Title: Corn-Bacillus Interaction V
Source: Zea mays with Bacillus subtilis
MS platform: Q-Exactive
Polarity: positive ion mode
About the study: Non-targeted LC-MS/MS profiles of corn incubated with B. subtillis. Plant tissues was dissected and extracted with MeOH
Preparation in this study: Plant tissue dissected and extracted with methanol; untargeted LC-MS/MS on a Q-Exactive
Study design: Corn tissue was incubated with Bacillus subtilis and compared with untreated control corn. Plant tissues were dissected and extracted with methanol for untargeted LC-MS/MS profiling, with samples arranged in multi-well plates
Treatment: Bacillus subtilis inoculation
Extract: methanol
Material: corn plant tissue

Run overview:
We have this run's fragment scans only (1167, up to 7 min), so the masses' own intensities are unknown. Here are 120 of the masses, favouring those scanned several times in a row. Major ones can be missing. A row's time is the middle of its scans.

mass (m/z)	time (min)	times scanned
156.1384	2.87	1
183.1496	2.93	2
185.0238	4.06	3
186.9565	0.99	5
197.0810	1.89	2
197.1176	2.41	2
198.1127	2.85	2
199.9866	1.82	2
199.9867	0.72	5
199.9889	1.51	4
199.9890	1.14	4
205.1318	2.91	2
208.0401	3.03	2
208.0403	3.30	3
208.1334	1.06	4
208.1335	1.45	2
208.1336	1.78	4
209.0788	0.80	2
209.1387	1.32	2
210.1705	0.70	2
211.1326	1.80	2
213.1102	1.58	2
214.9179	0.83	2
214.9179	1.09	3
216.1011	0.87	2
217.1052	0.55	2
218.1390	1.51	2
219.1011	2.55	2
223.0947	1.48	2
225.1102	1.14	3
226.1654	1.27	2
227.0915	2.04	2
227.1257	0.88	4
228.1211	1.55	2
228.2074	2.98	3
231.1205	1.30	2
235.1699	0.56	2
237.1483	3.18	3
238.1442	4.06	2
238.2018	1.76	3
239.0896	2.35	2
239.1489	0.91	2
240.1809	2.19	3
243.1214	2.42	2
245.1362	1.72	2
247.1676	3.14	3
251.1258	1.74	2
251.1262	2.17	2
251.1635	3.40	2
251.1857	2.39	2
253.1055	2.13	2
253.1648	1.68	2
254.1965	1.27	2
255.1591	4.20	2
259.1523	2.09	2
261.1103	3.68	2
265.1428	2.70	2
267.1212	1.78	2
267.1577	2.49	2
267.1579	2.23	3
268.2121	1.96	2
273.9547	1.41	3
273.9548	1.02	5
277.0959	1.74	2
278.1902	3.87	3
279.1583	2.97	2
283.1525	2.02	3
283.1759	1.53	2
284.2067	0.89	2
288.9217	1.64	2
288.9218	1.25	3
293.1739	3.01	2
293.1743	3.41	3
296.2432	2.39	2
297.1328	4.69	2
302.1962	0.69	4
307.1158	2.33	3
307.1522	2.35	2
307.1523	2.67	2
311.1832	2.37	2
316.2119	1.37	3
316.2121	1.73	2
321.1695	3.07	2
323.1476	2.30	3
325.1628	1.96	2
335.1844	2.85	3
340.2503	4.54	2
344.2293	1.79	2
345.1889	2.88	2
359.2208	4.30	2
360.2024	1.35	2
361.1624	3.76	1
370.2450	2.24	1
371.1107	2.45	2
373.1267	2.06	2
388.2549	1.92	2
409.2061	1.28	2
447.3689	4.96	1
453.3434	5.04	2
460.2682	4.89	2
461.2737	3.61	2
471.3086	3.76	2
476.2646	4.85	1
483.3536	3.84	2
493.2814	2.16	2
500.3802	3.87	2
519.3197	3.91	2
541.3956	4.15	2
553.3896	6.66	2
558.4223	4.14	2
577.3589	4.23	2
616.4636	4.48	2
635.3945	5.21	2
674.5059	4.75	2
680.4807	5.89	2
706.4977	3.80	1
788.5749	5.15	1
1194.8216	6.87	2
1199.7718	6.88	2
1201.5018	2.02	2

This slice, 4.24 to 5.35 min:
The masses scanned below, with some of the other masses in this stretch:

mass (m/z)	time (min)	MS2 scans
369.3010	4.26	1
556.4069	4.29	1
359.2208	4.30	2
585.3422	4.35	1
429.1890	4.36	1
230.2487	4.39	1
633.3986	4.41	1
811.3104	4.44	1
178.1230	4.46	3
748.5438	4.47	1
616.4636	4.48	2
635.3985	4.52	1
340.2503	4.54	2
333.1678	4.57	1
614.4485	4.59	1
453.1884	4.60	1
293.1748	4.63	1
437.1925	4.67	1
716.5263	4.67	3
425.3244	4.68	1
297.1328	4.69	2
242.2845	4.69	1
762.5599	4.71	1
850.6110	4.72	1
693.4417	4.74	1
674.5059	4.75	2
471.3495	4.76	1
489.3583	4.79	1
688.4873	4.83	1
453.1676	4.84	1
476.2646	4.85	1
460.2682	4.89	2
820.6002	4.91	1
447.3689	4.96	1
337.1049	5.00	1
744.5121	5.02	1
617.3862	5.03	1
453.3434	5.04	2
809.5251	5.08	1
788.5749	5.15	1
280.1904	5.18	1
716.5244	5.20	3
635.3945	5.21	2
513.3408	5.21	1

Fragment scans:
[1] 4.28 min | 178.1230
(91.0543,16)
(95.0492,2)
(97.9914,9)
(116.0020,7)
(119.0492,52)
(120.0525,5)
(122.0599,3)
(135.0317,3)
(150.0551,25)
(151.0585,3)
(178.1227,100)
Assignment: Composition C11H16NO+; not identified further. Estimated probability 0.96.
Peak formulas, by exact mass:
  91.0543 C7H7+ (loss of C4H9NO)
  95.0492 C6H7O+ (loss of C5H9N)
  119.0492 C8H7O+ (loss of C3H9N)
  122.0599 C7H8NO+ (loss of C4H8)
  178.1227 C11H16NO+ precursor

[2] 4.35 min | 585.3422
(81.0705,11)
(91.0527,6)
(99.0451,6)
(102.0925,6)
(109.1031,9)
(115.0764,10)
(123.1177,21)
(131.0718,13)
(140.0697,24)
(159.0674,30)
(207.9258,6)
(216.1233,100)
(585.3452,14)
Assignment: By mass alone: 123.1177 C9H15+, 115.0764 C6H11O2+, 102.0925 C5H12NO+, 99.0451 C5H7O2+, 81.0705 C6H9+.

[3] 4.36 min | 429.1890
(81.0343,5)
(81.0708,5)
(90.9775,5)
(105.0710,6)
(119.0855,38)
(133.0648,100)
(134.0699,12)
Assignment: Tentative composition C24H29O7+. Estimated probability 0.88.
Peak formulas, by exact mass:
  81.0343 C5H5O+
  81.0708 C6H9+
  105.0710 C8H9+
  119.0855 C9H11+
  133.0648 C9H9O+

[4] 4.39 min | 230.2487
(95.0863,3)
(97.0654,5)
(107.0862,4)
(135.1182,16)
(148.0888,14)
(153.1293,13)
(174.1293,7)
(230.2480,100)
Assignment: Tentative composition C14H32NO+. A better scan would help confirm this.

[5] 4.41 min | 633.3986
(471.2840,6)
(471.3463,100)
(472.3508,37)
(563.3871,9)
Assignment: Tentative composition C36H57O9+. Estimated probability 0.51.
Peak formulas, by exact mass:
  471.3463 C30H47O4+ (loss of C6H10O5)

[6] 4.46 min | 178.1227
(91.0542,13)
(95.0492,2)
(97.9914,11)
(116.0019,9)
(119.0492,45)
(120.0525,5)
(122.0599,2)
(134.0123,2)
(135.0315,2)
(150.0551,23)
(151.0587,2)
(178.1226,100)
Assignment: Composition C11H16NO+; not identified further. Estimated probability 0.96.
Peak formulas, by exact mass:
  91.0542 C7H7+ (loss of C4H9NO)
  95.0492 C6H7O+ (loss of C5H9N)
  119.0492 C8H7O+ (loss of C3H9N)
  122.0599 C7H8NO+ (loss of C4H8)
  178.1226 C11H16NO+ precursor

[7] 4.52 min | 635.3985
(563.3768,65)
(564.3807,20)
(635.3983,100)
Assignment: C30H60NaO12+; most likely C30H60O12 as [M+Na]+. No structure assigned. This ion alone may not settle the call. Estimated probability 0.90.

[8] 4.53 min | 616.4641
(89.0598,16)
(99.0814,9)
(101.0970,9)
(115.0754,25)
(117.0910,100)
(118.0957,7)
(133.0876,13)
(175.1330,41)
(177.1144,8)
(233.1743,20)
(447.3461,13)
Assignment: [M+NH4]+ of C30H62O11: PPG (10), CC(O)COC(C)COC(C)COC(C)COC(C)COC(C)COC(C)COC(C)COC(C)COC(C)CO, or an isomer much like it. Estimated probability 0.91.
Peak formulas, by exact mass:
  89.0598 C4H9O2+
  99.0814 C6H11O+
  101.0970 C6H13O+
  115.0754 C6H11O2+
  117.0910 C6H13O2+
  175.1330 C9H19O3+
  233.1743 C12H25O4+
Possible structures for C30H62O11 [M+NH4]+ (probability):
  PPG (10), CC(O)COC(C)COC(C)COC(C)COC(C)COC(C)COC(C)COC(C)COC(C)COC(C)CO, p=0.46
  CC(O)COC(C)COC(C)COC(C)COC(C)COCC(C)OCC(C)OCC(C)OCC(C)OCC(C)O, p=0.10
  other, p=0.44

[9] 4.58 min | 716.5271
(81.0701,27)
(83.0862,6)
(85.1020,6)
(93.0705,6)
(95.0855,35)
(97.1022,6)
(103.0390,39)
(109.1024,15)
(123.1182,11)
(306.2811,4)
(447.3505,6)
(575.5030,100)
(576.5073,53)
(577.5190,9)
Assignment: PE 34:2, C39H74NO8P, [M+H]+; phosphatidylethanolamine by its class-specific fragments.
Peak formulas, by exact mass:
  81.0701 C6H9+
  83.0862 C6H11+
  85.1020 C6H13+
  93.0705 C7H9+
  95.0855 C7H11+
  97.1022 C7H13+
  103.0390 C4H7O3+
  109.1024 C8H13+
  306.2811 C20H36NO+
  447.3505 C28H47O4+
  575.5030 C37H67O4+ (loss of C2H8NO4P)
  577.5190 C37H69O4+ (loss of C2H6NO4P)

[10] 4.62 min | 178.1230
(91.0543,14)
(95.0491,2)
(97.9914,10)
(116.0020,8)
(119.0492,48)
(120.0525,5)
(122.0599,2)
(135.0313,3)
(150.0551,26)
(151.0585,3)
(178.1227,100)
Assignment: Composition C11H16NO+; not identified further. Estimated probability 0.96.
Peak formulas, by exact mass:
  91.0543 C7H7+ (loss of C4H9NO)
  95.0491 C6H7O+ (loss of C5H9N)
  119.0492 C8H7O+ (loss of C3H9N)
  122.0599 C7H8NO+ (loss of C4H8)
  178.1227 C11H16NO+ precursor

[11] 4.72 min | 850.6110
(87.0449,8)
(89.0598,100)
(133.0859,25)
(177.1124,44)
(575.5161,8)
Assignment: Tentative composition C41H88NO16+. Estimated probability 0.66.
Peak formulas, by exact mass:
  87.0449 C4H7O2+
  89.0598 C4H9O2+
  133.0859 C6H13O3+
  177.1124 C8H17O4+
Possible structures for C41H84O16 [M+NH4]+ (probability):
  CCCCCCCCCCCOCCOCCOCCOCCOCCOCCOCCOCCOCCOCCOCCOCCOCCOCCOCCO, p=0.48
  other, p=0.52

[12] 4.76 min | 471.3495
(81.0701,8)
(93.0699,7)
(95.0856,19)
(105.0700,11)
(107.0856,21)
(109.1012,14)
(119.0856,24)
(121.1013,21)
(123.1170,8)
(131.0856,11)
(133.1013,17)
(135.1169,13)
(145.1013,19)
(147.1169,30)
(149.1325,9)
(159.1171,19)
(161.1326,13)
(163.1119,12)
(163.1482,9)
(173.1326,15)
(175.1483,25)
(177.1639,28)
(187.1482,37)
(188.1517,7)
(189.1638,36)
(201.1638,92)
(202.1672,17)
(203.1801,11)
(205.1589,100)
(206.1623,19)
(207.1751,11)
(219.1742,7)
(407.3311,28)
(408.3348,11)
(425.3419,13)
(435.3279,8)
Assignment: Composition C30H47O4+; not identified further. Estimated probability 1.00. Class: Prenol lipids.
Peak formulas, by exact mass:
  81.0701 C6H9+
  93.0699 C7H9+
  95.0856 C7H11+
  105.0700 C8H9+
  107.0856 C8H11+
  109.1012 C8H13+
  119.0856 C9H11+
  121.1013 C9H13+
  123.1170 C9H15+
  131.0856 C10H11+
  133.1013 C10H13+
  135.1169 C10H15+
  145.1013 C11H13+
  147.1169 C11H15+
  149.1325 C11H17+
  159.1171 C12H15+
  161.1326 C12H17+
  163.1119 C11H15O+
  163.1482 C12H19+
  173.1326 C13H17+
  175.1483 C13H19+
  177.1639 C13H21+
  187.1482 C14H19+
  189.1638 C14H21+
  201.1638 C15H21+
  203.1801 C15H23+
  205.1589 C14H21O+
  207.1751 C14H23O+
  219.1742 C15H23O+
  407.3311 C29H43O+ (loss of CH2O2 + H2O)
  425.3419 C29H45O2+ (loss of CH2O2)
  435.3279 C30H43O2+ (loss of 2 H2O)

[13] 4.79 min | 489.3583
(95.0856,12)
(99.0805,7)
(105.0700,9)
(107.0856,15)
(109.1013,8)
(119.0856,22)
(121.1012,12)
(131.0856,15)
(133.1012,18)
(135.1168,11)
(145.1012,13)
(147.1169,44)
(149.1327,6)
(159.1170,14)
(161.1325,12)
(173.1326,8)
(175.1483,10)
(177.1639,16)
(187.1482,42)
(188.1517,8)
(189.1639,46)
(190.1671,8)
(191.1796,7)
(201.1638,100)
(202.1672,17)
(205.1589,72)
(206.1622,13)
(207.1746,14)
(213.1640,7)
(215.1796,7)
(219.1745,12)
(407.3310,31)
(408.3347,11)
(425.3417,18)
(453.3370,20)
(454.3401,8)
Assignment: Putatively euscaphic acid (C30H48O5, [M+H]+): CC1CCC2(C(=O)O)CCC3(C)C(=CCC4C5(C)CC(O)C(O)C(C)(C)C5CCC43C)C2C1(C)O Could also be arjunic acid (CC1(C)CCC2(C(=O)O)CCC3(C)C(=CCC4C5(C)CC(O)C(O)C(C)(C)C5CCC43C)C2C1O). Belongs to Lipids and lipid-like molecules / Prenol lipids.
Peak formulas, by exact mass:
  105.0700 C8H9+
  107.0856 C8H11+
  109.1013 C8H13+
  119.0856 C9H11+
  121.1012 C9H13+
  131.0856 C10H11+
  133.1012 C10H13+
  135.1168 C10H15+
  145.1012 C11H13+
  147.1169 C11H15+
  149.1327 C11H17+
  159.1170 C12H15+
  161.1325 C12H17+
  173.1326 C13H17+
  175.1483 C13H19+
  177.1639 C13H21+
  187.1482 C14H19+
  189.1639 C14H21+
  191.1796 C14H23+
  201.1638 C15H21+
  205.1589 C14H21O+
  207.1746 C14H23O+
  213.1640 C16H21+
  219.1745 C15H23O+
  407.3310 C29H43O+
  425.3417 C29H45O2+ (loss of CH2O2 + H2O)
  453.3370 C30H45O3+ (loss of 2 H2O)

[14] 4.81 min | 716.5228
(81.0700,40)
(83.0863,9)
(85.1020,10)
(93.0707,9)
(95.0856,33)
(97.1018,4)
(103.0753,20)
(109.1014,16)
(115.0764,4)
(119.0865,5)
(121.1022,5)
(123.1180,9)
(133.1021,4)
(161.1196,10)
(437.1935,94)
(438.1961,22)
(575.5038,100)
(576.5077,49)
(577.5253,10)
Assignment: Level 3: PE 34:2 | C39H74NO8P | [M+H]+.
Peak formulas, by exact mass:
  81.0700 C6H9+
  83.0863 C6H11+
  85.1020 C6H13+
  93.0707 C7H9+
  95.0856 C7H11+
  97.1018 C7H13+
  103.0753 C5H11O2+
  109.1014 C8H13+
  115.0764 C6H11O2+
  119.0865 C9H11+
  121.1022 C9H13+
  123.1180 C9H15+
  133.1021 C10H13+
  161.1196 C11H15N+•
  575.5038 C37H67O4+ (loss of C2H8NO4P)

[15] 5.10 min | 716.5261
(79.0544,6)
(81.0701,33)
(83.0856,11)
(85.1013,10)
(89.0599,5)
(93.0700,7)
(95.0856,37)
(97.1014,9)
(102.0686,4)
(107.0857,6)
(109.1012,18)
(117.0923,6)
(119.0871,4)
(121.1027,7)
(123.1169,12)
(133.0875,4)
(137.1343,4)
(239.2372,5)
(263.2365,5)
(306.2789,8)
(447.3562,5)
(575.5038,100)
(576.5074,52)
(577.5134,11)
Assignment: Level 3: PE 34:2 | C39H74NO8P | [M+H]+. Sum composition; the individual chains are not resolved.
Peak formulas, by exact mass:
  79.0544 C6H7+
  81.0701 C6H9+
  83.0856 C6H11+
  85.1013 C6H13+
  93.0700 C7H9+
  95.0856 C7H11+
  97.1014 C7H13+
  107.0857 C8H11+
  109.1012 C8H13+
  123.1169 C9H15+
  239.2372 C16H31O+
  263.2365 C18H31O+
  306.2789 C20H36NO+
  575.5038 C37H67O4+ (loss of C2H8NO4P)

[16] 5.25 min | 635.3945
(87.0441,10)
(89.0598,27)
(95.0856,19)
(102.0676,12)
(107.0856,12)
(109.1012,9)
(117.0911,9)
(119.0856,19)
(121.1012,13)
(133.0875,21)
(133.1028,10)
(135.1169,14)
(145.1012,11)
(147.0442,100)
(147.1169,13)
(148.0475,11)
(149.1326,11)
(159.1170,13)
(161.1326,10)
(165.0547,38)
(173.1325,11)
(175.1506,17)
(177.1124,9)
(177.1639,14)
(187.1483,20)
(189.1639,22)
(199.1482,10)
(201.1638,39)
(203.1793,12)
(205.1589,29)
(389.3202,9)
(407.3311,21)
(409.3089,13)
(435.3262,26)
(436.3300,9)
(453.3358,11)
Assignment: C39H55O7+; most likely C39H54O7 as [M+H]+. No structure assigned. Estimated probability 0.94.
Peak formulas, by exact mass:
  87.0441 C4H7O2+
  95.0856 C7H11+
  107.0856 C8H11+
  109.1012 C8H13+
  117.0911 C6H13O2+
  119.0856 C9H11+
  121.1012 C9H13+
  135.1169 C10H15+
  145.1012 C11H13+
  147.0442 C9H7O2+
  147.1169 C11H15+
  149.1326 C11H17+
  159.1170 C12H15+
  161.1326 C12H17+
  165.0547 C9H9O3+
  173.1325 C13H17+
  177.1639 C13H21+
  187.1483 C14H19+
  189.1639 C14H21+
  199.1482 C15H19+
  201.1638 C15H21+
  203.1793 C15H23+
  205.1589 C14H21O+
  389.3202 C29H41+
  407.3311 C29H43O+
  409.3089 C28H41O2+
  435.3262 C30H43O2+
  453.3358 C30H45O3+ (loss of C9H10O4)
Possible structures for C39H54O7 [M+H]+ (probability):
  3-O-trans-p-coumaroyltormentic acid, CC1CCC2(C(=O)O)CCC3(C)C(=CCC4C5(C)CC(O)C(OC(=O)C=Cc6ccc(O)cc6)C(C)(C)C5CCC43C)C2C1(C)O, p=0.10
  other, p=0.90

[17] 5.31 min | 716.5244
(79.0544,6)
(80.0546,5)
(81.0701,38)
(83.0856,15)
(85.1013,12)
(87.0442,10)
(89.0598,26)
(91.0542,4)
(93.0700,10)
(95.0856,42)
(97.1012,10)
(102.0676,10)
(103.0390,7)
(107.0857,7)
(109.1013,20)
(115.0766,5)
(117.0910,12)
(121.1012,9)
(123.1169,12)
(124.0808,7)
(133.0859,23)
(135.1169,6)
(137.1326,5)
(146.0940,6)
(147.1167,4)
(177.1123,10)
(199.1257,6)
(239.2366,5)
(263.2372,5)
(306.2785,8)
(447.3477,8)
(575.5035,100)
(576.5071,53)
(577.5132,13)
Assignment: Level 3: PE 34:2 | C39H74NO8P | [M+H]+. Only the total of carbons and double bonds is known.
Peak formulas, by exact mass:
  79.0544 C6H7+
  81.0701 C6H9+
  83.0856 C6H11+
  85.1013 C6H13+
  87.0442 C4H7O2+
  91.0542 C7H7+
  93.0700 C7H9+
  95.0856 C7H11+
  97.1012 C7H13+
  103.0390 C4H7O3+
  107.0857 C8H11+
  109.1013 C8H13+
  117.0910 C6H13O2+
  121.1012 C9H13+
  123.1169 C9H15+
  135.1169 C10H15+
  137.1326 C10H17+
  147.1167 C11H15+
  239.2366 C16H31O+
  263.2372 C18H31O+
  306.2785 C20H36NO+
  447.3477 C28H47O4+
  575.5035 C37H67O4+ (loss of C2H8NO4P)

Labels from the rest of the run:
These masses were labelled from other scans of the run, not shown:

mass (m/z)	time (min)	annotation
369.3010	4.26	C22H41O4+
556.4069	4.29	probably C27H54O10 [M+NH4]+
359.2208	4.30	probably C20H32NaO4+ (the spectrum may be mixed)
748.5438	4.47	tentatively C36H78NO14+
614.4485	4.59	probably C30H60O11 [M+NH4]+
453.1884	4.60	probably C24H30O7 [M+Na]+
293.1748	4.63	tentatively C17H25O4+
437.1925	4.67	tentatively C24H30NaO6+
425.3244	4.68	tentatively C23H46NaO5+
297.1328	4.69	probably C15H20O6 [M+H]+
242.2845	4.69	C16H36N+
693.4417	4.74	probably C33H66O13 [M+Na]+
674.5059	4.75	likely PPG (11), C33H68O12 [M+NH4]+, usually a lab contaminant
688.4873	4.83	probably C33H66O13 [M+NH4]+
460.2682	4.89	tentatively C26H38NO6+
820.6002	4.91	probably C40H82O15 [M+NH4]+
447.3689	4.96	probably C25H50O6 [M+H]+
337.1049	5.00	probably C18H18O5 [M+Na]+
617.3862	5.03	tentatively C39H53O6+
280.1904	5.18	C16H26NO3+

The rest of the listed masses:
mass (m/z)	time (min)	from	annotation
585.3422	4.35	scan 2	unlabelled
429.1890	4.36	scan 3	tentatively C24H29O7+
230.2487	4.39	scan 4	tentatively C14H32NO+
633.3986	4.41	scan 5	tentatively C36H57O9+
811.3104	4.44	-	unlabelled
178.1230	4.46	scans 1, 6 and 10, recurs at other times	C11H16NO+ (perhaps background, or a peak's tail)
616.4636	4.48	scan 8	PPG (10) or an isomer, C30H62O11 [M+NH4]+, usually a lab contaminant
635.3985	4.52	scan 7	probably C30H60O12 [M+Na]+
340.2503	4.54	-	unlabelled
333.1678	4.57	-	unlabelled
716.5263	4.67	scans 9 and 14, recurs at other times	PE 34:2, C39H74NO8P [M+H]+ (perhaps background, or a peak's tail)
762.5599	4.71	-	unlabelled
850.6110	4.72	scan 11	tentatively C41H88NO16+
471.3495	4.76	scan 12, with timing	probably [M+H-H2O]+ of the molecule that gives 489.3583 (putatively euscaphic acid or an isomer)
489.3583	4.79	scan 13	putatively euscaphic acid or an isomer, C30H48O5 [M+H]+
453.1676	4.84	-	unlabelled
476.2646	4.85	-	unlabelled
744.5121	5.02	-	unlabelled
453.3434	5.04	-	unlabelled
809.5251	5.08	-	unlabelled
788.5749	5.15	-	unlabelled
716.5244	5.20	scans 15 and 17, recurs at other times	PE 34:2, C39H74NO8P [M+H]+ (perhaps background, or a peak's tail)
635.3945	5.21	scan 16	probably C39H54O7 [M+H]+
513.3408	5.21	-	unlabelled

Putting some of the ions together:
- At 4.79 min, 2 masses probably come from one molecule, putatively euscaphic acid or an isomer (C30H48O5): 489.3583 [M+H]+ and 471.3495 [M+H-H2O]+.